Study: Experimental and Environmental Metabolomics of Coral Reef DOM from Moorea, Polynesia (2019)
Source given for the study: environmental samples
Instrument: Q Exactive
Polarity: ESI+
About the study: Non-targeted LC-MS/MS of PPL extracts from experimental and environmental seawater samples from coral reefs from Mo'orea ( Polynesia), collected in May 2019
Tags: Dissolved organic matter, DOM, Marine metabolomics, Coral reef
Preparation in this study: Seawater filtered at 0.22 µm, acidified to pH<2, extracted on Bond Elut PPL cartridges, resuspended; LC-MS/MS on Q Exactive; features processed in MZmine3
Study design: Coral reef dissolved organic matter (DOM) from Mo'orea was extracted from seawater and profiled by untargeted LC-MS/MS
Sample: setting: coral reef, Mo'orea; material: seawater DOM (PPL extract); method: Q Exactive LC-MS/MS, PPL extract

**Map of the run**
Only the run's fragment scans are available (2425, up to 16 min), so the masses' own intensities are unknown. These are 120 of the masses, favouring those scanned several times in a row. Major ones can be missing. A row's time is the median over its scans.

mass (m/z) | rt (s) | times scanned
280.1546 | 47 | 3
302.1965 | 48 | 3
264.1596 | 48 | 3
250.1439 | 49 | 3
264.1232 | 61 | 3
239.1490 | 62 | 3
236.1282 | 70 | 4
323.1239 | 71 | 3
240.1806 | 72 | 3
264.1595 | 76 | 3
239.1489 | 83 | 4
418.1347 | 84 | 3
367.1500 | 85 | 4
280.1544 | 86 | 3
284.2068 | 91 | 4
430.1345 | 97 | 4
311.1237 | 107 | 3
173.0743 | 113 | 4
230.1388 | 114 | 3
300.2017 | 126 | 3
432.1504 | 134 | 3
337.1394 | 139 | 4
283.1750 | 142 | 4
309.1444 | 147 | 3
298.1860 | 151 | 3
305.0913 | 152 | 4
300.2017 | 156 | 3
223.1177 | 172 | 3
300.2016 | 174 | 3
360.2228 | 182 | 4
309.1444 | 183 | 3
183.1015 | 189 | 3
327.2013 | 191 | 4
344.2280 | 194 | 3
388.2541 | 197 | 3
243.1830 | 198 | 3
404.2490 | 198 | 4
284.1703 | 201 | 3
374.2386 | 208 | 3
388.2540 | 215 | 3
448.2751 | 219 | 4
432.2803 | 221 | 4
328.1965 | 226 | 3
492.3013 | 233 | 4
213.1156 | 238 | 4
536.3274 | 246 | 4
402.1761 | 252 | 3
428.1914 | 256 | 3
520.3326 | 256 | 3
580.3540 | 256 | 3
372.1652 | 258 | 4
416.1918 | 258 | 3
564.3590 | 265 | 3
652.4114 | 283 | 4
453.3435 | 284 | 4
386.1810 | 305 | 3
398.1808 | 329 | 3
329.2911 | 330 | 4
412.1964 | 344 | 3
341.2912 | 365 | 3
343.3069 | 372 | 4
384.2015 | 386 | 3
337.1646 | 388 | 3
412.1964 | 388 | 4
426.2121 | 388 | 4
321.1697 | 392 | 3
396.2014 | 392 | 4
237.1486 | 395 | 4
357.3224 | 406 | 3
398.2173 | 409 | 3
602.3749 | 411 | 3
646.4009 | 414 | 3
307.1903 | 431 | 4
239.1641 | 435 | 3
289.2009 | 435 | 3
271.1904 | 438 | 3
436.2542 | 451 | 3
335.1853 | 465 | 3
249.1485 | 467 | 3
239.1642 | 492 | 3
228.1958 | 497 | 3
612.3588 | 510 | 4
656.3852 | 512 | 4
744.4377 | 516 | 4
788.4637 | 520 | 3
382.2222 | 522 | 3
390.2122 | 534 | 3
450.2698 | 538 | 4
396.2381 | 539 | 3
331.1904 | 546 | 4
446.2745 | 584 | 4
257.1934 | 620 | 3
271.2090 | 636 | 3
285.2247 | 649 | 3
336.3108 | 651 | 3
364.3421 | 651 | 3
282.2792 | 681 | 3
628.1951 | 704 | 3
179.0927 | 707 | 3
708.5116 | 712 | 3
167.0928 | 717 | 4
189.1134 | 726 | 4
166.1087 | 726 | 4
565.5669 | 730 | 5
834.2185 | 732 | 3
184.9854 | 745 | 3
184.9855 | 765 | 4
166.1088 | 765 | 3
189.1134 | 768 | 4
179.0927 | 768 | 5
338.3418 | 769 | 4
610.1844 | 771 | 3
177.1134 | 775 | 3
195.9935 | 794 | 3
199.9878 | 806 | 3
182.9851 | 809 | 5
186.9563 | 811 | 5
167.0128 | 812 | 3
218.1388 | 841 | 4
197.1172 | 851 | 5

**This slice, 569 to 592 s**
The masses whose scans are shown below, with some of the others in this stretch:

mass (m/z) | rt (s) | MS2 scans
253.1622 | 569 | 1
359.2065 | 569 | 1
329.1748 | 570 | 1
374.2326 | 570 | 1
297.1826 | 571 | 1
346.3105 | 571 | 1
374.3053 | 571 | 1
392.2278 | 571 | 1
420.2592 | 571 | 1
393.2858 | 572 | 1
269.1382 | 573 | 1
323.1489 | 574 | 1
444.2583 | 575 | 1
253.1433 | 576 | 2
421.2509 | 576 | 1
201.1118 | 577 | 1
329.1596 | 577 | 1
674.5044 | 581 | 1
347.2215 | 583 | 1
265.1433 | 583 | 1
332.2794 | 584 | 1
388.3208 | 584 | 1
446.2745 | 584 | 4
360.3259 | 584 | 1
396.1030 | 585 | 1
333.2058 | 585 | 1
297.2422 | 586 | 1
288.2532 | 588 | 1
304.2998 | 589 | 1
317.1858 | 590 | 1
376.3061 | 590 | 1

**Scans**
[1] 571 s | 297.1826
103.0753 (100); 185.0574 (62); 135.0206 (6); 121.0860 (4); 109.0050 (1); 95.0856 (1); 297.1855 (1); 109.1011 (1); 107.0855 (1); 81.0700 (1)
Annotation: Ranked ion formulas (unconfirmed): C13H30O5P+, score 0.45. Low-mass fragments fit 103.0753 C5H11O2+.

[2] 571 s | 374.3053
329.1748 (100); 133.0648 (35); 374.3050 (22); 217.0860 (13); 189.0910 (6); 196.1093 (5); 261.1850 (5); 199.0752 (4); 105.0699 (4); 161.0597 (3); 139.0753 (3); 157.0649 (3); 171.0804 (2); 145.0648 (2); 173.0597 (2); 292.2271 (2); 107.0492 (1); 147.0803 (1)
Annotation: Composition C24H40NO2+; not identified further. A better scan would help confirm this. Much of the strong signal is not assigned to this ion.

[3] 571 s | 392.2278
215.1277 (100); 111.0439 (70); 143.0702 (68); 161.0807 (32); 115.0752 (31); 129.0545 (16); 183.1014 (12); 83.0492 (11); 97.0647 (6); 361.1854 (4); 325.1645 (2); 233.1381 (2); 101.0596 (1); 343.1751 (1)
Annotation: Likely formula C18H30O8 ([M+NH4]+, ion C18H34NO8+). (p = 1.00).
Peak assignments:
  m/z 361.1854 C17H29O8+ loss of CH5N
  m/z 215.1277 C11H19O4+
  m/z 183.1014 C10H15O3+
  m/z 161.0807 C7H13O4+
  m/z 143.0702 C7H11O3+
  m/z 129.0545 C6H9O3+
  m/z 115.0752 C6H11O2+
  m/z 111.0439 C6H7O2+
  m/z 97.0647 C6H9O+
  m/z 83.0492 C5H7O+
Structure candidates for C18H30O8 [M+NH4]+, most likely first:
  COC(=O)CCCCC(=O)OCCCCOC(=O)CCCCC(=O)OC: 0.27
  none of these: 0.73

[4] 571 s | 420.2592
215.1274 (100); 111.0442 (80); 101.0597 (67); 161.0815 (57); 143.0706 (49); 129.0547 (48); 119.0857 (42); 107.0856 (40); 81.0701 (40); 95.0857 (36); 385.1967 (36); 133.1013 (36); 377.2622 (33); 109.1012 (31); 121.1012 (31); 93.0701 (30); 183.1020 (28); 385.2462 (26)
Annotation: Composition C20H38NO8+; not identified further. (p = 0.97).
Peak assignments:
  m/z 385.2462 C20H35NO6+•
  m/z 215.1274 C11H19O4+
  m/z 183.1020 C10H15O3+
  m/z 161.0815 C7H13O4+
  m/z 143.0706 C7H11O3+
  m/z 133.1013 C10H13+
  m/z 129.0547 C6H9O3+
  m/z 121.1012 C9H13+
  m/z 119.0857 C9H11+
  m/z 111.0442 C6H7O2+
  m/z 109.1012 C8H13+
  m/z 107.0856 C8H11+
  m/z 101.0597 C5H9O2+
  m/z 95.0857 C7H11+
  m/z 93.0701 C7H9+
  m/z 81.0701 C6H9+

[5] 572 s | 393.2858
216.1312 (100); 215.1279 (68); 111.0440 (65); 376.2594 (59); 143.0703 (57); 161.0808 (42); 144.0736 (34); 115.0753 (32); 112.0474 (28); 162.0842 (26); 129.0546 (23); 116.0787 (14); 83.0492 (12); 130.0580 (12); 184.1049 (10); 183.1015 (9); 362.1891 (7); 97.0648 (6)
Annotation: Tentative composition C21H37N4O3+. A better scan would help confirm this.

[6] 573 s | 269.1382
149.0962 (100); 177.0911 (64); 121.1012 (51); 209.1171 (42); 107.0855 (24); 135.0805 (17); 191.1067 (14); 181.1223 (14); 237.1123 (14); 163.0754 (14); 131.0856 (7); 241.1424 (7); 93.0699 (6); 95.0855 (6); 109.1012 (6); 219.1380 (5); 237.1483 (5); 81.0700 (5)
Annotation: Composition C14H21O5+; not identified further. (p = 1.00).
Peak assignments:
  m/z 237.1123 C13H17O4+ loss of CH4O
  m/z 209.1171 C12H17O3+ loss of C2H4O2
  m/z 191.1067 C12H15O2+ loss of C2H6O3
  m/z 181.1223 C11H17O2+ loss of C3H4O3
  m/z 177.0911 C11H13O2+ loss of C3H8O3
  m/z 163.0754 C10H11O2+
  m/z 149.0962 C10H13O+
  m/z 135.0805 C9H11O+
  m/z 131.0856 C10H11+
  m/z 121.1012 C9H13+
  m/z 109.1012 C8H13+
  m/z 107.0855 C8H11+
  m/z 95.0855 C7H11+
  m/z 93.0699 C7H9+
  m/z 81.0700 C6H9+

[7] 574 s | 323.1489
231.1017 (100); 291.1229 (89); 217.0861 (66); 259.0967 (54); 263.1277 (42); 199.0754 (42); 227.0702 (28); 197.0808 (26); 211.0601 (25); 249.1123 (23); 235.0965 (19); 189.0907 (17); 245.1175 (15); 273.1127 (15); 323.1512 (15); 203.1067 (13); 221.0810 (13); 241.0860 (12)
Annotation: Tentatively COC(=O)CCC(C)=CCC1=C(C)C(=O)C(OC)=C(OC)C1=O or a related isomer (C17H22O6, [M+H]+). (p = 0.51).
Peak assignments:
  m/z 323.1512 precursor
  m/z 291.1229 C16H19O5+ loss of CH4O
  m/z 273.1127 C16H17O4+
  m/z 263.1277 C15H19O4+ loss of C2H4O2
  m/z 259.0967 C15H15O4+
  m/z 249.1123 C14H17O4+ loss of C3H6O2
  m/z 245.1175 C15H17O3+ loss of C2H6O3
  m/z 241.0860 C15H13O3+
  m/z 235.0965 C13H15O4+ loss of C4H8O2
  m/z 231.1017 C14H15O3+ loss of C3H8O3
  m/z 227.0702 C14H11O3+
  m/z 221.0810 C12H13O4+
  m/z 217.0861 C13H13O3+
  m/z 211.0601 C10H11O5+
  m/z 203.1067 C13H15O2+
  m/z 197.0808 C10H13O4+
  m/z 189.0907 C12H13O2+
Structure candidates for C17H22O6 [M+H]+, most likely first:
  COC(=O)CCC(C)=CCC1=C(C)C(=O)C(OC)=C(OC)C1=O: 0.35
  COC(=O)C1CCC(C2=C(C)C(=O)C(OC)=C(OC)C2=O)CC1: 0.03
  none of these: 0.62

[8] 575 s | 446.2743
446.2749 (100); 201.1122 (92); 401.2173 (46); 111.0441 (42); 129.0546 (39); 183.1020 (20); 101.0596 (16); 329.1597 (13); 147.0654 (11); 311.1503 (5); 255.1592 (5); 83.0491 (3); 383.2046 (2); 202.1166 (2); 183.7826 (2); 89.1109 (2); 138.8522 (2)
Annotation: Tentative composition C22H40NO8+. (p = 0.72).
Peak assignments:
  m/z 446.2749 precursor
  m/z 401.2173 C20H33O8+ loss of C2H7N
  m/z 329.1597 C16H25O7+
  m/z 255.1592 C14H23O4+
  m/z 201.1122 C10H17O4+
  m/z 183.1020 C10H15O3+
  m/z 147.0654 C6H11O4+
  m/z 129.0546 C6H9O3+
  m/z 111.0441 C6H7O2+
  m/z 101.0596 C5H9O2+

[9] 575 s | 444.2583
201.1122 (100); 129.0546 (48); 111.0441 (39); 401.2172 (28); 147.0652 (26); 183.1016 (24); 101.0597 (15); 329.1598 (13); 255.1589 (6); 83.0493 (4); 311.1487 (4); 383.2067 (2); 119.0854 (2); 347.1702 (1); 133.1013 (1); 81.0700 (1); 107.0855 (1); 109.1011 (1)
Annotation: Tentative composition C20H39NNaO8+. This ion alone may not settle the call. (p = 0.67).
Peak assignments:
  m/z 255.1589 C14H23O4+
  m/z 201.1122 C10H17O4+
  m/z 183.1016 C10H15O3+
  m/z 147.0652 C6H11O4+
  m/z 129.0546 C6H9O3+
  m/z 111.0441 C6H7O2+
  m/z 101.0597 C5H9O2+

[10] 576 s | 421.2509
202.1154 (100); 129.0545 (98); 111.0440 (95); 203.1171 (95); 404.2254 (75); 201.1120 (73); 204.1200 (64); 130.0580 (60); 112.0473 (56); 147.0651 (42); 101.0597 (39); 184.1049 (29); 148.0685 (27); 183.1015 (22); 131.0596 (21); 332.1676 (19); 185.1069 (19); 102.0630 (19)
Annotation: Probably not a sample metabolite as such: magnesium adduct ion, MgC18H39NO8+. (p = 0.69)

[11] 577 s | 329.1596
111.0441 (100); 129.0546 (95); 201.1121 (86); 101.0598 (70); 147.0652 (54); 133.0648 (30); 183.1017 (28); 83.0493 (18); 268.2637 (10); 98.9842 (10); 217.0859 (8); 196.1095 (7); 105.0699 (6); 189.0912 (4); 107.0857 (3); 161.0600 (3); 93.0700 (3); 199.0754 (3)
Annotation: Composition C16H25O7+; not identified further. (p = 0.99).
Peak assignments:
  m/z 217.0859 C13H13O3+
  m/z 201.1121 C10H17O4+
  m/z 183.1017 C10H15O3+
  m/z 147.0652 C6H11O4+
  m/z 133.0648 C9H9O+
  m/z 129.0546 C6H9O3+
  m/z 111.0441 C6H7O2+
  m/z 105.0699 C8H9+
  m/z 101.0598 C5H9O2+
  m/z 83.0493 C5H7O+
Structure candidates for C16H26O8 [M+H-H2O]+, most likely first:
  6-[4-(5-carboxypentanoyloxy)butoxy]-6-oxohexanoic acid, O=C(O)CCCCC(=O)OCCCCOC(=O)CCCCC(=O)O: 0.16
  6-[3-(5-carboxypentanoyloxy)butoxy]-6-oxohexanoic acid, CC(CCOC(=O)CCCCC(=O)O)OC(=O)CCCCC(=O)O: 0.12
  CC(COC(=O)CCCCC(=O)O)COC(=O)CCCCC(=O)O: 0.12
  none of these: 0.60

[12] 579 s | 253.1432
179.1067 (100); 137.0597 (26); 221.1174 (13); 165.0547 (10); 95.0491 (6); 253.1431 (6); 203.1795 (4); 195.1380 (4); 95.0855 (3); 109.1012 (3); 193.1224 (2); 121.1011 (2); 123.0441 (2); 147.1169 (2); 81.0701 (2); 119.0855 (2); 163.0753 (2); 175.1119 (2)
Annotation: Likely formula C14H20O4 ([M+H]+, ion C14H21O4+). (p = 0.90).
Peak assignments:
  m/z 253.1431 precursor
  m/z 221.1174 C13H17O3+ loss of CH4O
  m/z 179.1067 C11H15O2+ loss of C3H6O2
  m/z 165.0547 C9H9O3+ loss of C5H12O
  m/z 137.0597 C8H9O2+
  m/z 95.0491 C6H7O+

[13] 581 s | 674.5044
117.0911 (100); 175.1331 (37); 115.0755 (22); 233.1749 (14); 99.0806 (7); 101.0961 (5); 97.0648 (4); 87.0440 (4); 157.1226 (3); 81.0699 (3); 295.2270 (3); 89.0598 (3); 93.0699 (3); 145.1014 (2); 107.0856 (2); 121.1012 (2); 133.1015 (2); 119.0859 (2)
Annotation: Tentatively PPG (11), CC(O)COC(C)COC(C)COC(C)COC(C)COC(C)COC(C)COC(C)COC(C)COC(C)COC(C)CO (C33H68O12, [M+NH4]+). (p = 0.70). Likely class: Organooxygen compounds.
Peak assignments:
  m/z 233.1749 C12H25O4+
  m/z 175.1331 C9H19O3+
  m/z 117.0911 C6H13O2+
  m/z 115.0755 C6H11O2+
  m/z 101.0961 C6H13O+
  m/z 99.0806 C6H11O+
  m/z 97.0648 C6H9O+
Structure candidates for C33H68O12 [M+NH4]+, most likely first:
  PPG (11), CC(O)COC(C)COC(C)COC(C)COC(C)COC(C)COC(C)COC(C)COC(C)COC(C)COC(C)CO: 0.70
  none of these: 0.30

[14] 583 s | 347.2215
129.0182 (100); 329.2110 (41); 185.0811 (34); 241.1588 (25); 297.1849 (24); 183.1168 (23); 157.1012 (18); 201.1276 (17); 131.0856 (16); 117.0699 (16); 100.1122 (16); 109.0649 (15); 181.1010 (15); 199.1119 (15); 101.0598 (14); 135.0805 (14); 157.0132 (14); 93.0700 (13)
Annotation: Composition C21H31O4+; not identified further. (p = 1.00).
Peak assignments:
  m/z 329.2110 C21H29O3+ loss of H2O
  m/z 297.1849 C20H25O2+
  m/z 241.1588 C17H21O+
  m/z 201.1276 C14H17O+
  m/z 199.1119 C14H15O+
  m/z 185.0811 C9H13O4+
  m/z 183.1168 C14H15+
  m/z 181.1010 C14H13+
  m/z 157.1012 C12H13+
  m/z 135.0805 C9H11O+
  m/z 131.0856 C10H11+
  m/z 129.0182 C5H5O4+
  m/z 117.0699 C9H9+
  m/z 109.0649 C7H9O+
  m/z 101.0598 C5H9O2+
  m/z 93.0700 C7H9+

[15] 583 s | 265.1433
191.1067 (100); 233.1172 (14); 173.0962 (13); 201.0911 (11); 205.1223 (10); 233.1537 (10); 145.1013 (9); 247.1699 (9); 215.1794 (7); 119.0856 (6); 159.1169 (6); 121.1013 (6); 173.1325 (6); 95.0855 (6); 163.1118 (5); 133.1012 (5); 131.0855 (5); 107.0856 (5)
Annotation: Composition C15H21O4+; not identified further. (p = 1.00).
Peak assignments:
  m/z 233.1172 C14H17O3+ loss of CH4O
  m/z 205.1223 C13H17O2+ loss of C2H4O2
  m/z 201.0911 C13H13O2+
  m/z 191.1067 C12H15O2+ loss of C3H6O2
  m/z 173.1325 C13H17+ loss of C2H4O4
  m/z 173.0962 C12H13O+ loss of C3H8O3
  m/z 163.1118 C11H15O+
  m/z 159.1169 C12H15+
  m/z 145.1013 C11H13+
  m/z 133.1012 C10H13+
  m/z 131.0855 C10H11+
  m/z 121.1013 C9H13+
  m/z 119.0856 C9H11+
  m/z 107.0856 C8H11+
  m/z 95.0855 C7H11+

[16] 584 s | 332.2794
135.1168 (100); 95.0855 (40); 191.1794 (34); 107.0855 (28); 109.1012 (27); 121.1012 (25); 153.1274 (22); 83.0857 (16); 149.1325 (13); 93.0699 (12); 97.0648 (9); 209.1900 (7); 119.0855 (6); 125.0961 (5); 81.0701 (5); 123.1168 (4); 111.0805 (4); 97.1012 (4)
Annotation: Likely formula C18H34O4 ([M+NH4]+, ion C18H38NO4+). (p = 0.89).
Peak assignments:
  m/z 153.1274 C10H17O+
  m/z 149.1325 C11H17+
  m/z 135.1168 C10H15+
  m/z 125.0961 C8H13O+
  m/z 121.1012 C9H13+
  m/z 119.0855 C9H11+
  m/z 109.1012 C8H13+
  m/z 107.0855 C8H11+
  m/z 97.0648 C6H9O+
  m/z 95.0855 C7H11+
  m/z 93.0699 C7H9+
  m/z 83.0857 C6H11+
  m/z 81.0701 C6H9+
Structure candidates for C18H34O4 [M+NH4]+, most likely first:
  CC(C)CC(C)(C#CC(C)(CC(C)C)OCCO)OCCO: 0.29
  none of these: 0.71

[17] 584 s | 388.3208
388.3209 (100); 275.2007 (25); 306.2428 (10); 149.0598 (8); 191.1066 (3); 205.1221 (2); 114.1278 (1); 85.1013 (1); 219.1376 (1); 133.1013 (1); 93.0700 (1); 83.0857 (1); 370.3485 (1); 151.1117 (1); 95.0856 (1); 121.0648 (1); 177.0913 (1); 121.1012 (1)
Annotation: Composition C25H42NO2+; not identified further. (p = 0.99).
Peak assignments:
  m/z 388.3209 precursor
  m/z 306.2428 C19H32NO2+ loss of C6H10
  m/z 275.2007 C18H27O2+
  m/z 219.1376 C14H19O2+
  m/z 205.1221 C13H17O2+
  m/z 191.1066 C12H15O2+
  m/z 149.0598 C9H9O2+
  m/z 133.1013 C10H13+
  m/z 114.1278 C7H16N+
  m/z 85.1013 C6H13+

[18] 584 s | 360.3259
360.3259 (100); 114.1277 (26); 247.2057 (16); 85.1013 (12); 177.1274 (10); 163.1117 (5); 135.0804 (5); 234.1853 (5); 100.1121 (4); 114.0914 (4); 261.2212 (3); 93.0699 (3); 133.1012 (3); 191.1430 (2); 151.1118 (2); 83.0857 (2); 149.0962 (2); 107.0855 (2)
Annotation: Likely formula C24H41NO ([M+H]+, ion C24H42NO+). (p = 0.72).
Peak assignments:
  m/z 360.3259 precursor
  m/z 261.2212 C18H29O+ loss of C6H13N
  m/z 247.2057 C17H27O+
  m/z 234.1853 C15H24NO+
  m/z 191.1430 C13H19O+
  m/z 177.1274 C12H17O+
  m/z 163.1117 C11H15O+
  m/z 151.1118 C10H15O+
  m/z 149.0962 C10H13O+
  m/z 135.0804 C9H11O+
  m/z 133.1012 C10H13+
  m/z 114.1277 C7H16N+
  m/z 114.0914 C6H12NO+
  m/z 107.0855 C8H11+
  m/z 100.1121 C6H14N+
  m/z 93.0699 C7H9+
  m/z 85.1013 C6H13+
  m/z 83.0857 C6H11+

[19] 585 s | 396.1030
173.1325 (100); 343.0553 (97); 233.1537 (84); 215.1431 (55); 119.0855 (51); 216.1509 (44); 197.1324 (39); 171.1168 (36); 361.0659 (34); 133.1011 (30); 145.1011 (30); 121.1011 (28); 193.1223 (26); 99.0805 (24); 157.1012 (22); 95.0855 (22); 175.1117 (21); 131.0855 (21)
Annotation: Precursor loses H2O + NH3 to 361.0659. Low-mass fragments fit 173.1325 C13H17+, 171.1168 C13H15+, 157.1012 C12H13+, 145.1011 C11H13+, 133.1011 C10H13+, 131.0855 C10H11+, 121.1011 C9H13+, 119.0855 C9H11+, 99.0805 C6H11O+, 95.0855 C7H11+.

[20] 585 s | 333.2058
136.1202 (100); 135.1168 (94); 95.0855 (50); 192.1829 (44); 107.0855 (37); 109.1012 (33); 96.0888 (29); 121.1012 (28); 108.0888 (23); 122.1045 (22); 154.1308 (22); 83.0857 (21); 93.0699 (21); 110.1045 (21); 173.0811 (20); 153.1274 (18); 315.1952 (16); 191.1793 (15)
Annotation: Likely formula C20H28O4 ([M+H]+, ion C20H29O4+). (p = 0.78).
Peak assignments:
  m/z 315.1952 C20H27O3+ loss of H2O
  m/z 191.1793 C14H23+
  m/z 173.0811 C8H13O4+
  m/z 153.1274 C10H17O+
  m/z 135.1168 C10H15+
  m/z 121.1012 C9H13+
  m/z 109.1012 C8H13+
  m/z 107.0855 C8H11+
  m/z 95.0855 C7H11+
  m/z 93.0699 C7H9+
  m/z 83.0857 C6H11+

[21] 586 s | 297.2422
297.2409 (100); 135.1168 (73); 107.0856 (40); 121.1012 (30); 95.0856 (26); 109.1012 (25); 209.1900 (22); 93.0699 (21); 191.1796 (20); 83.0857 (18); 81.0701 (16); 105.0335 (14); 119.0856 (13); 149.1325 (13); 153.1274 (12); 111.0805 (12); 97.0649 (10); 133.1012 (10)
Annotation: Comes out with scan 16, and together they fit one molecule, C18H34O4, as [M+NH4]+ there and [M+H-H2O]+ here. The ion is then C18H33O3+.
Peak assignments:
  m/z 297.2409 precursor
  m/z 209.1900 C14H25O+ loss of C4H8O2
  m/z 191.1796 C14H23+
  m/z 153.1274 C10H17O+
  m/z 149.1325 C11H17+
  m/z 135.1168 C10H15+
  m/z 133.1012 C10H13+
  m/z 121.1012 C9H13+
  m/z 119.0856 C9H11+
  m/z 111.0805 C7H11O+
  m/z 109.1012 C8H13+
  m/z 107.0856 C8H11+
  m/z 105.0335 C7H5O+
  m/z 97.0649 C6H9O+
  m/z 95.0856 C7H11+
  m/z 93.0699 C7H9+
  m/z 83.0857 C6H11+
  m/z 81.0701 C6H9+

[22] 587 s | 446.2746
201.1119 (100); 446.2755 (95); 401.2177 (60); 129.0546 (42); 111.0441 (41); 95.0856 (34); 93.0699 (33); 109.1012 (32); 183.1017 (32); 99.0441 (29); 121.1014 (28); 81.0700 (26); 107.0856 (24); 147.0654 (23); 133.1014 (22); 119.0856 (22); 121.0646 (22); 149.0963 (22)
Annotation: Likely formula C22H36O8 ([M+NH4]+, ion C22H40NO8+). (p = 0.88).
Peak assignments:
  m/z 446.2755 precursor
  m/z 401.2177 C20H33O8+ loss of C2H7N
  m/z 201.1119 C10H17O4+
  m/z 183.1017 C10H15O3+
  m/z 149.0963 C10H13O+
  m/z 147.0654 C6H11O4+
  m/z 133.1014 C10H13+
  m/z 129.0546 C6H9O3+
  m/z 121.1014 C9H13+
  m/z 121.0646 C8H9O+
  m/z 119.0856 C9H11+
  m/z 111.0441 C6H7O2+
  m/z 109.1012 C8H13+
  m/z 107.0856 C8H11+
  m/z 99.0441 C5H7O2+
  m/z 95.0856 C7H11+
  m/z 93.0699 C7H9+
  m/z 81.0700 C6H9+

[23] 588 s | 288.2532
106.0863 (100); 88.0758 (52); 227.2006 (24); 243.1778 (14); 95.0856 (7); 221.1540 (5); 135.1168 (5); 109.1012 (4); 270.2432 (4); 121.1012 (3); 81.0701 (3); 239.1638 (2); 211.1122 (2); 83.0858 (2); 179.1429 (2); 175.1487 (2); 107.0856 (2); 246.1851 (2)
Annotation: Level 3: C16H33NO3 | [M+H]+ | Lauryl diethanolamide or isomer | CCCCCCCCCCCC(=O)N(CCO)CCO Chain isomers are possible. Belongs to Lipids and lipid-like molecules > Fatty Acyls.
Peak assignments:
  m/z 270.2432 C16H32NO2+ loss of H2O
  m/z 227.2006 C14H27O2+ loss of C2H7NO
  m/z 109.1012 C8H13+
  m/z 106.0863 C4H12NO2+
  m/z 95.0856 C7H11+
  m/z 88.0758 C4H10NO+
  m/z 83.0858 C6H11+
  m/z 81.0701 C6H9+

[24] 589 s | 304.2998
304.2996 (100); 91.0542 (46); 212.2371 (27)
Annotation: Benzododecinium, CCCCCCCCCCCC[N+](C)(C)Cc1ccccc1 or a close isomer (C21H38N, [M]+). (p = 0.97). Likely class: Benzene and substituted derivatives.
Peak assignments:
  m/z 304.2996 precursor
  m/z 212.2371 C14H30N+ loss of C7H8
  m/z 91.0542 C7H7+

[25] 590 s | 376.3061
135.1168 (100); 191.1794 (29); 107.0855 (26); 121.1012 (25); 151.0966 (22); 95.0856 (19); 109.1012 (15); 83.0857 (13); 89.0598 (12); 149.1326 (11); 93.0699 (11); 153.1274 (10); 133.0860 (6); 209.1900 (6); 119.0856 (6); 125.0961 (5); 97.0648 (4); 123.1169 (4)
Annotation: Ranked ion formulas (unconfirmed): C20H42NO5+, score 0.68. Assuming C20H42NO5+: assigned ions: 191.1794 C14H23+, 153.1274 C10H17O+, 151.0966 C6H15O4+, 149.1326 C11H17+, 135.1168 C10H15+, 125.0961 C8H13O+, 121.1012 C9H13+, 119.0856 C9H11+, 109.1012 C8H13+, 107.0855 C8H11+, 95.0856 C7H11+, 93.0699 C7H9+, 83.0857 C6H11+.

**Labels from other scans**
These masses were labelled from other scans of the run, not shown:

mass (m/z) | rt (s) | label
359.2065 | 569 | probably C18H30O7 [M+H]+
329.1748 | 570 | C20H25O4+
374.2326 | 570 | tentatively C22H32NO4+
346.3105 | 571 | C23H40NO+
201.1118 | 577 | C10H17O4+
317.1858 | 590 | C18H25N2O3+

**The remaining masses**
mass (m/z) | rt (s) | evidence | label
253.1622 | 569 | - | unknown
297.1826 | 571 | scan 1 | unknown
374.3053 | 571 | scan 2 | probably C24H40NO2+ (the spectrum may be mixed)
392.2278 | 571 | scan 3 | probably C18H30O8 [M+NH4]+
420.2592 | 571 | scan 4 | C20H38NO8+
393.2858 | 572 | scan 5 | tentatively C21H37N4O3+
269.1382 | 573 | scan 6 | C14H21O5+
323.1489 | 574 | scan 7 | tentatively COC(=O)CCC(C)=CCC1=C(C)C(=O)C(OC)=C(OC)C1=O or an isomer, C17H22O6 [M+H]+
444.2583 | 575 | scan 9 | tentatively C20H39NNaO8+
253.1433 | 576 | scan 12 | probably C14H20O4 [M+H]+
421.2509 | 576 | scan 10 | probably a magnesium adduct ion
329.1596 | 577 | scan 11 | C16H25O7+
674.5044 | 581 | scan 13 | tentatively PPG (11), C33H68O12 [M+NH4]+, usually a lab contaminant
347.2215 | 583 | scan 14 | C21H31O4+
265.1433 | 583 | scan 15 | C15H21O4+
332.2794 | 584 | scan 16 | probably C18H34O4 [M+NH4]+
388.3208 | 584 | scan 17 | C25H42NO2+
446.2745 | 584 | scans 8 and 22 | probably C22H36O8 [M+NH4]+
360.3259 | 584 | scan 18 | probably C24H41NO [M+H]+
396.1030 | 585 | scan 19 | unknown
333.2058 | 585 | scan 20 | probably C20H28O4 [M+H]+
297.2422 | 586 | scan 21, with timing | probably [M+H-H2O]+ of the molecule that gives 332.2794 (C18H34O4)
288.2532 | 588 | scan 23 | tentatively Lauryl diethanolamide or an isomer, C16H33NO3 [M+H]+, usually a lab contaminant
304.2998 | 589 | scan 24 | Benzododecinium or an isomer, C21H38N [M]+, usually a lab contaminant
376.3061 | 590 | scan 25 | unknown

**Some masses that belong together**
- At 584 s, 2 masses probably come from one molecule, C18H34O4: 332.2794 [M+NH4]+ and 297.2422 [M+H-H2O]+.